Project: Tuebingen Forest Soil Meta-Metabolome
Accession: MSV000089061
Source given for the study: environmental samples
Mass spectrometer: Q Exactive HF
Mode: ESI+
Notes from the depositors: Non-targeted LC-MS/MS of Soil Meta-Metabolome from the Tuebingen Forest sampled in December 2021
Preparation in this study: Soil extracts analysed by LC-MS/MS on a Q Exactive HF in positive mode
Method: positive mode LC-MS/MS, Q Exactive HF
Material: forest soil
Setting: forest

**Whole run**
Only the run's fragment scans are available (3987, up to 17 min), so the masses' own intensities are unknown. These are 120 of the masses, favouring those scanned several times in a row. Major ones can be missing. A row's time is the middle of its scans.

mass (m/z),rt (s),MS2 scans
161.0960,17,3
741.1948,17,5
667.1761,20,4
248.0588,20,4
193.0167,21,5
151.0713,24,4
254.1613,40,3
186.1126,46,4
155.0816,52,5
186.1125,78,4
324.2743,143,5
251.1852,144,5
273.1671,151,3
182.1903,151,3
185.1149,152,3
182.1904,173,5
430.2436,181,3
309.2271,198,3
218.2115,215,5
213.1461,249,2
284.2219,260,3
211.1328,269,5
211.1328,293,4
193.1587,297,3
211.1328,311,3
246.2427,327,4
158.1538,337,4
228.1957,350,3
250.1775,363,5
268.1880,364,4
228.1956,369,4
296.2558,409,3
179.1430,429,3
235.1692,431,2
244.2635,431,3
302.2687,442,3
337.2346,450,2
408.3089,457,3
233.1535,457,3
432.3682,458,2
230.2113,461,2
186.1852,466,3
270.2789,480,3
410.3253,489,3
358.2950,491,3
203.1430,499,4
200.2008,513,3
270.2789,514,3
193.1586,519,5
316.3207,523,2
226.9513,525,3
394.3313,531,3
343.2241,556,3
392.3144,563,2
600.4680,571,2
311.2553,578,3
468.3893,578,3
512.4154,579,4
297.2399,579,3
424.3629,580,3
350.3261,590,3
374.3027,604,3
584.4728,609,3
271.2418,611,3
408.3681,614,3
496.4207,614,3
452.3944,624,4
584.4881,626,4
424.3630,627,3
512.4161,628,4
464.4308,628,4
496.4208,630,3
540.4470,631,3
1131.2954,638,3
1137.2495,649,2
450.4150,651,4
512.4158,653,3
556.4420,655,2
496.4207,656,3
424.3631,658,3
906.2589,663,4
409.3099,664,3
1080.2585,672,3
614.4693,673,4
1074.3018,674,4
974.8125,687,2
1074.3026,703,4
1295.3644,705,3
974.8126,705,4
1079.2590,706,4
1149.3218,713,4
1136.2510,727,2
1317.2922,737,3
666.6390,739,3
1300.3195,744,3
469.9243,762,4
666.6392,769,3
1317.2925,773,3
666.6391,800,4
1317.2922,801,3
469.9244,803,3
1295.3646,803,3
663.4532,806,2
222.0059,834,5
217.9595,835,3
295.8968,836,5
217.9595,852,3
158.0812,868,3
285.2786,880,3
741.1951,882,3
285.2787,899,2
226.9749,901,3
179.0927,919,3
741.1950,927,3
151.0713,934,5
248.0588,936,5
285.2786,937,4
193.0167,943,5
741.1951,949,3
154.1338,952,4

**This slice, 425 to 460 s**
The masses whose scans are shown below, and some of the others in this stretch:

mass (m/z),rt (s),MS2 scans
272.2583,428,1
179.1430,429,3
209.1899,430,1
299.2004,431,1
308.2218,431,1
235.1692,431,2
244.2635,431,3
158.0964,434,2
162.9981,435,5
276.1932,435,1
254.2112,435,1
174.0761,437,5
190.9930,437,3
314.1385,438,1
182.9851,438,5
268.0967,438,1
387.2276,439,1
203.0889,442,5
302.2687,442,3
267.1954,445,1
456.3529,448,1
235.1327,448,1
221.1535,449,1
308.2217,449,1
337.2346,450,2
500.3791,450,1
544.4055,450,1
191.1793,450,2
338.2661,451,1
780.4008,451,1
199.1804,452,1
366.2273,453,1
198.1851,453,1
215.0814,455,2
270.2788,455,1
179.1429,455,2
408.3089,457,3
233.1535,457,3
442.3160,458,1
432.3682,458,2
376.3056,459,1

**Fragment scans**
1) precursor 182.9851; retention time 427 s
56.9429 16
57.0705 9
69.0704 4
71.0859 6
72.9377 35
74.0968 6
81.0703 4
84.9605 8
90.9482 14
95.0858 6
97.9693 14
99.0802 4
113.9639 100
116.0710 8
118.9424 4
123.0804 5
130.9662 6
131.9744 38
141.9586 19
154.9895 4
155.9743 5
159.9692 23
Reads as inorganic or metal-containing ion. Estimated probability 0.80.

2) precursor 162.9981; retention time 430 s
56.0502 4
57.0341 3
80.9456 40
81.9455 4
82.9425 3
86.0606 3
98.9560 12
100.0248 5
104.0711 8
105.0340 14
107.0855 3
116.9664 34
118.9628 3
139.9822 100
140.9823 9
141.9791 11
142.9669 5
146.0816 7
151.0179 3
Reads as inorganic or metal-containing ion. Estimated probability 0.80.

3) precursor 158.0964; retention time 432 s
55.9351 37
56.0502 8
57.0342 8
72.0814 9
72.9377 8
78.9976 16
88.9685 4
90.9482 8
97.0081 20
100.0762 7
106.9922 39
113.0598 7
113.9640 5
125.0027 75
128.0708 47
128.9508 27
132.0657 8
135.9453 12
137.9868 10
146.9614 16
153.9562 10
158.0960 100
Unknown.

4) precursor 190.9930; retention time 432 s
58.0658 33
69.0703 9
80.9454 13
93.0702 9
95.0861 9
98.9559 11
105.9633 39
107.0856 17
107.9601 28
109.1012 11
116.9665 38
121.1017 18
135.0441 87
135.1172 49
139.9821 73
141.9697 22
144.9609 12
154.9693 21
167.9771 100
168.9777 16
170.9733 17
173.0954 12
Reads as inorganic or metal-containing ion. Estimated probability 0.80.

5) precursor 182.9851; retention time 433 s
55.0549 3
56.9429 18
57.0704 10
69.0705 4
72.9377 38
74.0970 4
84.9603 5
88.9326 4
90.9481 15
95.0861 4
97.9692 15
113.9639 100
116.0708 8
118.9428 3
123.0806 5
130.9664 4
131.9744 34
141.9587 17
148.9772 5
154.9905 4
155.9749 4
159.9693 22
Reads as inorganic or metal-containing ion. Estimated probability 0.80.

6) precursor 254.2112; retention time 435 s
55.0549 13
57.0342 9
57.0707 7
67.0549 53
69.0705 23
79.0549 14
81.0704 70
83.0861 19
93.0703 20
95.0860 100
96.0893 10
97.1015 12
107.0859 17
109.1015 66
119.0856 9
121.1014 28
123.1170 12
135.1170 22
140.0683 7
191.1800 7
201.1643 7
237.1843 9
Composition C15H28NO2+; not identified further. Estimated probability 1.00.
Fragment ions: 55.0549 = C4H7+ (C11H21NO2 lost) | 57.0342 = C3H5O+ (C12H23NO lost) | 57.0707 = C4H9+ (C11H19NO2 lost) | 67.0549 = C5H7+ (C10H21NO2 lost) | 69.0705 = C5H9+ (C10H19NO2 lost) | 79.0549 = C6H7+ (C9H21NO2 lost) | 81.0704 = C6H9+ (C9H19NO2 lost) | 83.0861 = C6H11+ (C9H17NO2 lost) | 93.0703 = C7H9+ (C8H19NO2 lost) | 95.0860 = C7H11+ (C8H17NO2 lost) | 97.1015 = C7H13+ (C8H15NO2 lost) | 107.0859 = C8H11+ (C7H17NO2 lost) | 109.1015 = C8H13+ (C7H15NO2 lost) | 119.0856 = C9H11+ | 121.1014 = C9H13+ (C6H15NO2 lost) | 123.1170 = C9H15+ (C6H13NO2 lost) | 135.1170 = C10H15+ (C5H13NO2 lost) | 191.1800 = C14H23+ (CH5NO2 lost) | 201.1643 = C15H21+ (2 H2O + NH3 lost)

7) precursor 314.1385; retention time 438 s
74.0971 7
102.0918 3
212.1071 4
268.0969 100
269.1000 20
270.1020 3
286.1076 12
[M+H]+ of C18H19NO4; probably Coumarin 314, CCOC(=O)c1cc2cc3c4c(c2oc1=O)CCCN4CCC3 or a near isomer. Estimated probability 0.81. Likely class: Coumarins and derivatives.
Fragment ions: 74.0971 = C4H12N+ | 268.0969 = C16H14NO3+ (C2H6O lost) | 286.1076 = C16H16NO4+ (C2H4 lost)
Candidates for C18H19NO4 [M+H]+, with the chance of each: 0.46 Coumarin 314, CCOC(=O)c1cc2cc3c4c(c2oc1=O)CCCN4CCC3 | 0.54 something else

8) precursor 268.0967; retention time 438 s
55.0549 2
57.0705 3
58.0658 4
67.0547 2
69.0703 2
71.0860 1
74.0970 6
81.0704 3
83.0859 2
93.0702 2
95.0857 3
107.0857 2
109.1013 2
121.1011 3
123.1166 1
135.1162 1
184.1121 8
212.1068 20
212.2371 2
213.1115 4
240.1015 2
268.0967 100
Tentative composition C16H14NO3+. Estimated probability 0.87.
Fragment ions: 55.0549 = C4H7+ | 67.0547 = C5H7+ | 81.0704 = C6H9+ (C10H5NO3 lost) | 93.0702 = C7H9+ (C9H5NO3 lost) | 184.1121 = C13H14N+ (C3O3 lost) | 212.1068 = C14H14NO+ (C2O2 lost) | 268.0967 = C16H14NO3+ precursor

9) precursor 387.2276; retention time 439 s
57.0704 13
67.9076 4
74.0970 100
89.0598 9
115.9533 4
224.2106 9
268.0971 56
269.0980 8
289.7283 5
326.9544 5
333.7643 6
C22H31N2O4+; most likely C22H30N2O4 as [M+H]+. No structure assigned. Estimated probability 0.85.
Fragment ions: 57.0704 = C4H9+ | 74.0970 = C4H12N+

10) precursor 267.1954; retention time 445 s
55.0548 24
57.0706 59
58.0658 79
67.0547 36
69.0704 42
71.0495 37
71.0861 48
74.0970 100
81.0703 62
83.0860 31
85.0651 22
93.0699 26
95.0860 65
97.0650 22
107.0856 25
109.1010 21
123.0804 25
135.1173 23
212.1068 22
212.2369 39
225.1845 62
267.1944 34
Composition C16H27O3+; not identified further. Estimated probability 0.99.
Fragment ions: 55.0548 = C4H7+ | 57.0706 = C4H9+ | 67.0547 = C5H7+ | 69.0704 = C5H9+ (C11H18O3 lost) | 71.0495 = C4H7O+ (C12H20O2 lost) | 71.0861 = C5H11+ (C11H16O3 lost) | 81.0703 = C6H9+ (C10H18O3 lost) | 83.0860 = C6H11+ (C10H16O3 lost) | 85.0651 = C5H9O+ (C11H18O2 lost) | 93.0699 = C7H9+ (C9H18O3 lost) | 95.0860 = C7H11+ (C9H16O3 lost) | 97.0650 = C6H9O+ (C10H18O2 lost) | 107.0856 = C8H11+ (C8H16O3 lost) | 109.1010 = C8H13+ (C8H14O3 lost) | 123.0804 = C8H11O+ (C8H16O2 lost) | 135.1173 = C10H15+ (C6H12O3 lost) | 267.1944 = C16H27O3+ precursor

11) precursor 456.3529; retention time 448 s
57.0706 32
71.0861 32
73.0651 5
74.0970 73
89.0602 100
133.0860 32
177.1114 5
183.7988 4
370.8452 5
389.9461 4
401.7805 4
Composition C22H50NO8+; not identified further. Estimated probability 0.97.
Fragment ions: 57.0706 = C4H9+ | 71.0861 = C5H11+ | 73.0651 = C4H9O+ | 89.0602 = C4H9O2+ | 133.0860 = C6H13O3+

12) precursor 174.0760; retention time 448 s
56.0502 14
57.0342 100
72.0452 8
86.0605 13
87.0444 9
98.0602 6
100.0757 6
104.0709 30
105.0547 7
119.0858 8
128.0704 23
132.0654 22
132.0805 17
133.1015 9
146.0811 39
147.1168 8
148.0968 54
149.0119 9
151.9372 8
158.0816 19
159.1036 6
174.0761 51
Composition C7H12NO4+; not identified further. Estimated probability 0.98.
Fragment ions: 56.0502 = C3H6N+ (C4H6O4 lost) | 57.0342 = C3H5O+ (C4H7NO3 lost) | 72.0452 = C3H6NO+ (C4H6O3 lost) | 86.0605 = C4H8NO+ (C3H4O3 lost) | 87.0444 = C4H7O2+ (C3H5NO2 lost) | 98.0602 = C5H8NO+ (C2H4O3 lost) | 100.0757 = C5H10NO+ (C2H2O3 lost) | 104.0709 = C4H10NO2+ (C3H2O2 lost) | 105.0547 = C4H9O3+ (C3H3NO lost) | 128.0704 = C6H10NO2+ (CH2O2 lost) | 132.0654 = C5H10NO3+ (C2H2O lost) | 146.0811 = C6H12NO3+ (CO lost) | 174.0761 = C7H12NO4+ precursor

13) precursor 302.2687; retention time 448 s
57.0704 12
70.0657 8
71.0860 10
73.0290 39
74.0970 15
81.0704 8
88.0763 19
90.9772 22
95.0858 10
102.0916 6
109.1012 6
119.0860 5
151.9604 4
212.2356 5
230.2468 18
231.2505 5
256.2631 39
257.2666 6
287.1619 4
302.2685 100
Composition C17H36NO3+; not identified further. Estimated probability 1.00.
Fragment ions: 57.0704 = C4H9+ | 70.0657 = C4H8N+ | 71.0860 = C5H11+ | 73.0290 = C3H5O2+ | 74.0970 = C4H12N+ | 81.0704 = C6H9+ | 88.0763 = C4H10NO+ | 95.0858 = C7H11+ | 102.0916 = C5H12NO+ | 109.1012 = C8H13+ | 119.0860 = C9H11+ | 302.2685 = C17H36NO3+ precursor

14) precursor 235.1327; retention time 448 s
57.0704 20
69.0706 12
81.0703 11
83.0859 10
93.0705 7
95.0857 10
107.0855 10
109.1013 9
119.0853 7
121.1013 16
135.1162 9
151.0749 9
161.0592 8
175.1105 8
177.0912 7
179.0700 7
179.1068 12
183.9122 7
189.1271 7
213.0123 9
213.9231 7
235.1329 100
Composition C14H19O3+; not identified further. Estimated probability 0.98.
Fragment ions: 57.0704 = C4H9+ (C10H10O3 lost) | 69.0706 = C5H9+ (C9H10O3 lost) | 81.0703 = C6H9+ (C8H10O3 lost) | 83.0859 = C6H11+ (C8H8O3 lost) | 93.0705 = C7H9+ (C7H10O3 lost) | 95.0857 = C7H11+ (C7H8O3 lost) | 107.0855 = C8H11+ (C6H8O3 lost) | 109.1013 = C8H13+ (C6H6O3 lost) | 119.0853 = C9H11+ (C5H8O3 lost) | 121.1013 = C9H13+ (C5H6O3 lost) | 135.1162 = C10H15+ (C4H4O3 lost) | 151.0749 = C9H11O2+ (C5H8O lost) | 161.0592 = C10H9O2+ (C4H10O lost) | 177.0912 = C11H13O2+ (C3H6O lost) | 179.0700 = C10H11O3+ (C4H8 lost) | 179.1068 = C11H15O2+ (C3H4O lost) | 189.1271 = C13H17O+ (CH2O2 lost) | 235.1329 = C14H19O3+ precursor

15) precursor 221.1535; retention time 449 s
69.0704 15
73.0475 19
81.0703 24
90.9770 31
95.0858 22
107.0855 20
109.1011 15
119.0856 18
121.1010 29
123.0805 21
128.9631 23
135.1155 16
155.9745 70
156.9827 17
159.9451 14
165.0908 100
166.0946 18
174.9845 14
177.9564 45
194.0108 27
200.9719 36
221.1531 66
[M+H]+ of C14H20O2; best candidate, uncertain: 2,2,5,7,8-Pentamethyl-6-chromanol, Cc1c(C)c2c(c(C)c1O)CCC(C)(C)O2.

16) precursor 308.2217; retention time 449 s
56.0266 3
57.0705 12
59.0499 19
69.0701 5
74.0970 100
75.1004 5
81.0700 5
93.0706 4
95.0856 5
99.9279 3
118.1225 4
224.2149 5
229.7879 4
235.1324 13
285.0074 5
Composition C18H30NO3+; not identified further. Estimated probability 0.99.
Fragment ions: 57.0705 = C4H9+ | 59.0499 = C3H7O+ | 69.0701 = C5H9+ | 74.0970 = C4H12N+ | 81.0700 = C6H9+ | 93.0706 = C7H9+ | 95.0856 = C7H11+ | 118.1225 = C6H16NO+ (C12H14O2 lost)

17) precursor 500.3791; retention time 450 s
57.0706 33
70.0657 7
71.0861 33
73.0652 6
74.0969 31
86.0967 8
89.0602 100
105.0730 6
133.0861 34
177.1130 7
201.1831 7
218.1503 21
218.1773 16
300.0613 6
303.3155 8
Composition C24H54NO9+; not identified further. Estimated probability 0.99. Likely class: Organooxygen compounds.
Fragment ions: 57.0706 = C4H9+ | 71.0861 = C5H11+ | 73.0652 = C4H9O+ | 89.0602 = C4H9O2+ | 133.0861 = C6H13O3+ | 177.1130 = C8H17O4+

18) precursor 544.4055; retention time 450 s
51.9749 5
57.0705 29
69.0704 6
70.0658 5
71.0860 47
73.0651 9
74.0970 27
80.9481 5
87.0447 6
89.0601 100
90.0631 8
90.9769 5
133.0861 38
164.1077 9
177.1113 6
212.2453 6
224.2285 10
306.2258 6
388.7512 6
Composition C26H58NO10+; not identified further. Estimated probability 1.00.
Fragment ions: 57.0705 = C4H9+ | 69.0704 = C5H9+ | 71.0860 = C5H11+ | 73.0651 = C4H9O+ | 87.0447 = C4H7O2+ | 89.0601 = C4H9O2+ | 133.0861 = C6H13O3+ | 164.1077 = C10H14NO+

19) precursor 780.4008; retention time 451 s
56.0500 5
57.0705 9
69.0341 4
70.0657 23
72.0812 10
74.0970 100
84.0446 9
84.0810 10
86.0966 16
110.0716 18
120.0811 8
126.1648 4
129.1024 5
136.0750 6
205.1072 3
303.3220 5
Small ions: 120.0811 C8H10N+, 110.0716 C5H8N3+, 86.0966 C5H12N+, 84.0810 C5H10N+, 84.0446 C4H6NO+, 74.0970 C4H12N+, 72.0812 C4H10N+, 70.0657 C4H8N+, 57.0705 C4H9+. Often a marker: 110.0716 (histidine immonium), 86.0966 (leucine or isoleucine immonium), 70.0657 (proline immonium); isomers are possible.

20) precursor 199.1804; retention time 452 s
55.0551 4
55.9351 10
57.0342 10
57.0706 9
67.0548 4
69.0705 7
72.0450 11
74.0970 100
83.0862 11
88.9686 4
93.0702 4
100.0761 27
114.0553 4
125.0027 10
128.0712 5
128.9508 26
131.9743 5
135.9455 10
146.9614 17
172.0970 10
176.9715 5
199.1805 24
C11H23N2O+; most likely C11H22N2O as [M+H]+. No structure assigned. Estimated probability 0.94.
Fragment ions: 55.0551 = C4H7+ (C7H16N2O lost) | 57.0342 = C3H5O+ (C8H18N2 lost) | 57.0706 = C4H9+ (C7H14N2O lost) | 67.0548 = C5H7+ (C6H16N2O lost) | 69.0705 = C5H9+ (C6H14N2O lost) | 72.0450 = C3H6NO+ (C8H17N lost) | 74.0970 = C4H12N+ (C7H11NO lost) | 83.0862 = C6H11+ (C5H12N2O lost) | 93.0702 = C7H9+ | 100.0761 = C5H10NO+ (C6H13N lost) | 199.1805 = C11H23N2O+ precursor
Candidates for C11H22N2O [M+H]+, with the chance of each: 0.45 3-cyclohexyl-1,1-diethylurea, CCN(CC)C(=O)NC1CCCCC1 | 0.55 something else

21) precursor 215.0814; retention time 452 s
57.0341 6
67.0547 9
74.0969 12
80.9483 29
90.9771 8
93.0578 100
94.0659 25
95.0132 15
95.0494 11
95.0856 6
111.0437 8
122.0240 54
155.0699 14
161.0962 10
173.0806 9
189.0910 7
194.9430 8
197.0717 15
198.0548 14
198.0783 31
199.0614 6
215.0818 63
C12H11N2O2+; most likely C12H10N2O2 as [M+H]+. No structure assigned. Estimated probability 0.99.
Fragment ions: 57.0341 = C3H5O+ (C9H6N2O lost) | 67.0547 = C5H7+ (C7H4N2O2 lost) | 93.0578 = C6H7N+• | 94.0659 = C6H8N+ (C6H3NO2 lost) | 95.0132 = C5H3O2+ (C7H8N2 lost) | 95.0494 = C6H7O+ (C6H4N2O lost) | 111.0437 = C6H7O2+ (C6H4N2 lost) | 122.0240 = C6H4NO2+ (C6H7N lost) | 197.0717 = C12H9N2O+ (H2O lost) | 198.0548 = C12H8NO2+ (NH3 lost) | 215.0818 = C12H11N2O2+ precursor

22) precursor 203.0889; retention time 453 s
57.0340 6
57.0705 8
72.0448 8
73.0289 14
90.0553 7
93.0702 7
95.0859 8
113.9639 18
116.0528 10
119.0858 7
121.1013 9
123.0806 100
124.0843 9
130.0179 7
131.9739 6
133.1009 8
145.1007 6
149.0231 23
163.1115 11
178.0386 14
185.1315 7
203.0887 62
Small ions: 119.0858 C9H11+, 93.0702 C7H9+, 72.0448 C3H6NO+.

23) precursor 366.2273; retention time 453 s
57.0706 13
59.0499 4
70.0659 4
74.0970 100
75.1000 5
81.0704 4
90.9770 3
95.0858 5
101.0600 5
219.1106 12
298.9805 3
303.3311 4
Tentative composition C20H32NO5+. Estimated probability 0.78.
Fragment ions: 57.0706 = C4H9+ | 74.0970 = C4H12N+ | 95.0858 = C7H11+ | 101.0600 = C5H9O2+

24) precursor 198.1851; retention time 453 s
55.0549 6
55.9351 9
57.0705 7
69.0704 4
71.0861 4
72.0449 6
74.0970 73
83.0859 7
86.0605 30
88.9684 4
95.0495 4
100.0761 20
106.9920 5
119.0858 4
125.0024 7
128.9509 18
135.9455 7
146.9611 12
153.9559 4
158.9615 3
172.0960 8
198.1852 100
C12H24NO+; most likely C12H23NO as [M+H]+. No structure assigned. Estimated probability 0.73.
Fragment ions: 55.0549 = C4H7+ (C8H17NO lost) | 57.0705 = C4H9+ (C8H15NO lost) | 69.0704 = C5H9+ (C7H15NO lost) | 71.0861 = C5H11+ (C7H13NO lost) | 72.0449 = C3H6NO+ (C9H18 lost) | 74.0970 = C4H12N+ (C8H12O lost) | 83.0859 = C6H11+ (C6H13NO lost) | 86.0605 = C4H8NO+ (C8H16 lost) | 95.0495 = C6H7O+ | 100.0761 = C5H10NO+ (C7H14 lost) | 198.1852 = C12H24NO+ precursor

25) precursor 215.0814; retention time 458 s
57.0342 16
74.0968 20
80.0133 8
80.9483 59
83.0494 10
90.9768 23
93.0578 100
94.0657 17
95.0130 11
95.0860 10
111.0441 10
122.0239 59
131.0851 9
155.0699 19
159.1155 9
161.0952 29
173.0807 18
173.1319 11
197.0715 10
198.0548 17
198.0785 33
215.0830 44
C12H11N2O2+; most likely C12H10N2O2 as [M+H]+. No structure assigned. Estimated probability 0.98.
Fragment ions: 57.0342 = C3H5O+ (C9H6N2O lost) | 80.0133 = C4H2NO+ (C8H9NO lost) | 83.0494 = C5H7O+ (C7H4N2O lost) | 93.0578 = C6H7N+• | 94.0657 = C6H8N+ (C6H3NO2 lost) | 95.0130 = C5H3O2+ (C7H8N2 lost) | 111.0441 = C6H7O2+ (C6H4N2 lost) | 122.0239 = C6H4NO2+ (C6H7N lost) | 131.0851 = C10H11+ (C2N2O2 lost) | 197.0715 = C12H9N2O+ (H2O lost) | 198.0548 = C12H8NO2+ (NH3 lost) | 198.0785 = C12H10N2O+• | 215.0830 = C12H11N2O2+ precursor

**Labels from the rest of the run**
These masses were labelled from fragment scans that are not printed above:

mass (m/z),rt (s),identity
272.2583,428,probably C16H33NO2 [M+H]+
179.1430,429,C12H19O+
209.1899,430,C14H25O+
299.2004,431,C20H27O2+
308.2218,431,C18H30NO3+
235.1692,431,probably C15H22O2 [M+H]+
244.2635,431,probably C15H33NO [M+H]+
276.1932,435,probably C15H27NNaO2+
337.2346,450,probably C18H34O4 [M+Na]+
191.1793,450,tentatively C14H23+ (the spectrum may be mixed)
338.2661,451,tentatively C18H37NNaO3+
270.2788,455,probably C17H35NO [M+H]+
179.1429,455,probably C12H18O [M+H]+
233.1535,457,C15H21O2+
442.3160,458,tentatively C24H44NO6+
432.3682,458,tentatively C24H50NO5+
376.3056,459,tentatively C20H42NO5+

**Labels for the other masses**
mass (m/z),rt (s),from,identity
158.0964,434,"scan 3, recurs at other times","unassigned (perhaps background, or a peak's tail)"
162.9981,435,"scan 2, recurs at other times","probably an inorganic or metal-containing ion (perhaps background, or a peak's tail)"
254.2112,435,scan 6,C15H28NO2+
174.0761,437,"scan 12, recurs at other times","C7H12NO4+ (perhaps background, or a peak's tail)"
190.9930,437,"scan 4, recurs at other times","probably an inorganic or metal-containing ion (perhaps background, or a peak's tail)"
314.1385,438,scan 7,"likely Coumarin 314 or an isomer, C18H19NO4 [M+H]+, usually a lab contaminant"
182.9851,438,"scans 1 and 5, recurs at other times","probably an inorganic or metal-containing ion (perhaps background, or a peak's tail)"
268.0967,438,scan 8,tentatively C16H14NO3+
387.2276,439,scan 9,probably C22H30N2O4 [M+H]+
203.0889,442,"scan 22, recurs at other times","unassigned (perhaps background, or a peak's tail)"
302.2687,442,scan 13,C17H36NO3+
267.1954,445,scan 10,C16H27O3+
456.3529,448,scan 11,C22H50NO8+
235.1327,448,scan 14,C14H19O3+
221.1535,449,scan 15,"tentatively 2,2,5,7,8-Pentamethyl-6-chromanol, C14H20O2 [M+H]+"
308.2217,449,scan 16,C18H30NO3+
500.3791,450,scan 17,C24H54NO9+
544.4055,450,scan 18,C26H58NO10+
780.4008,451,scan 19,unassigned
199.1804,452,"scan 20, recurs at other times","probably C11H22N2O [M+H]+ (perhaps background, or a peak's tail)"
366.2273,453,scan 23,tentatively C20H32NO5+
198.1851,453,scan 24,probably C12H23NO [M+H]+
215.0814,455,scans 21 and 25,probably C12H10N2O2 [M+H]+
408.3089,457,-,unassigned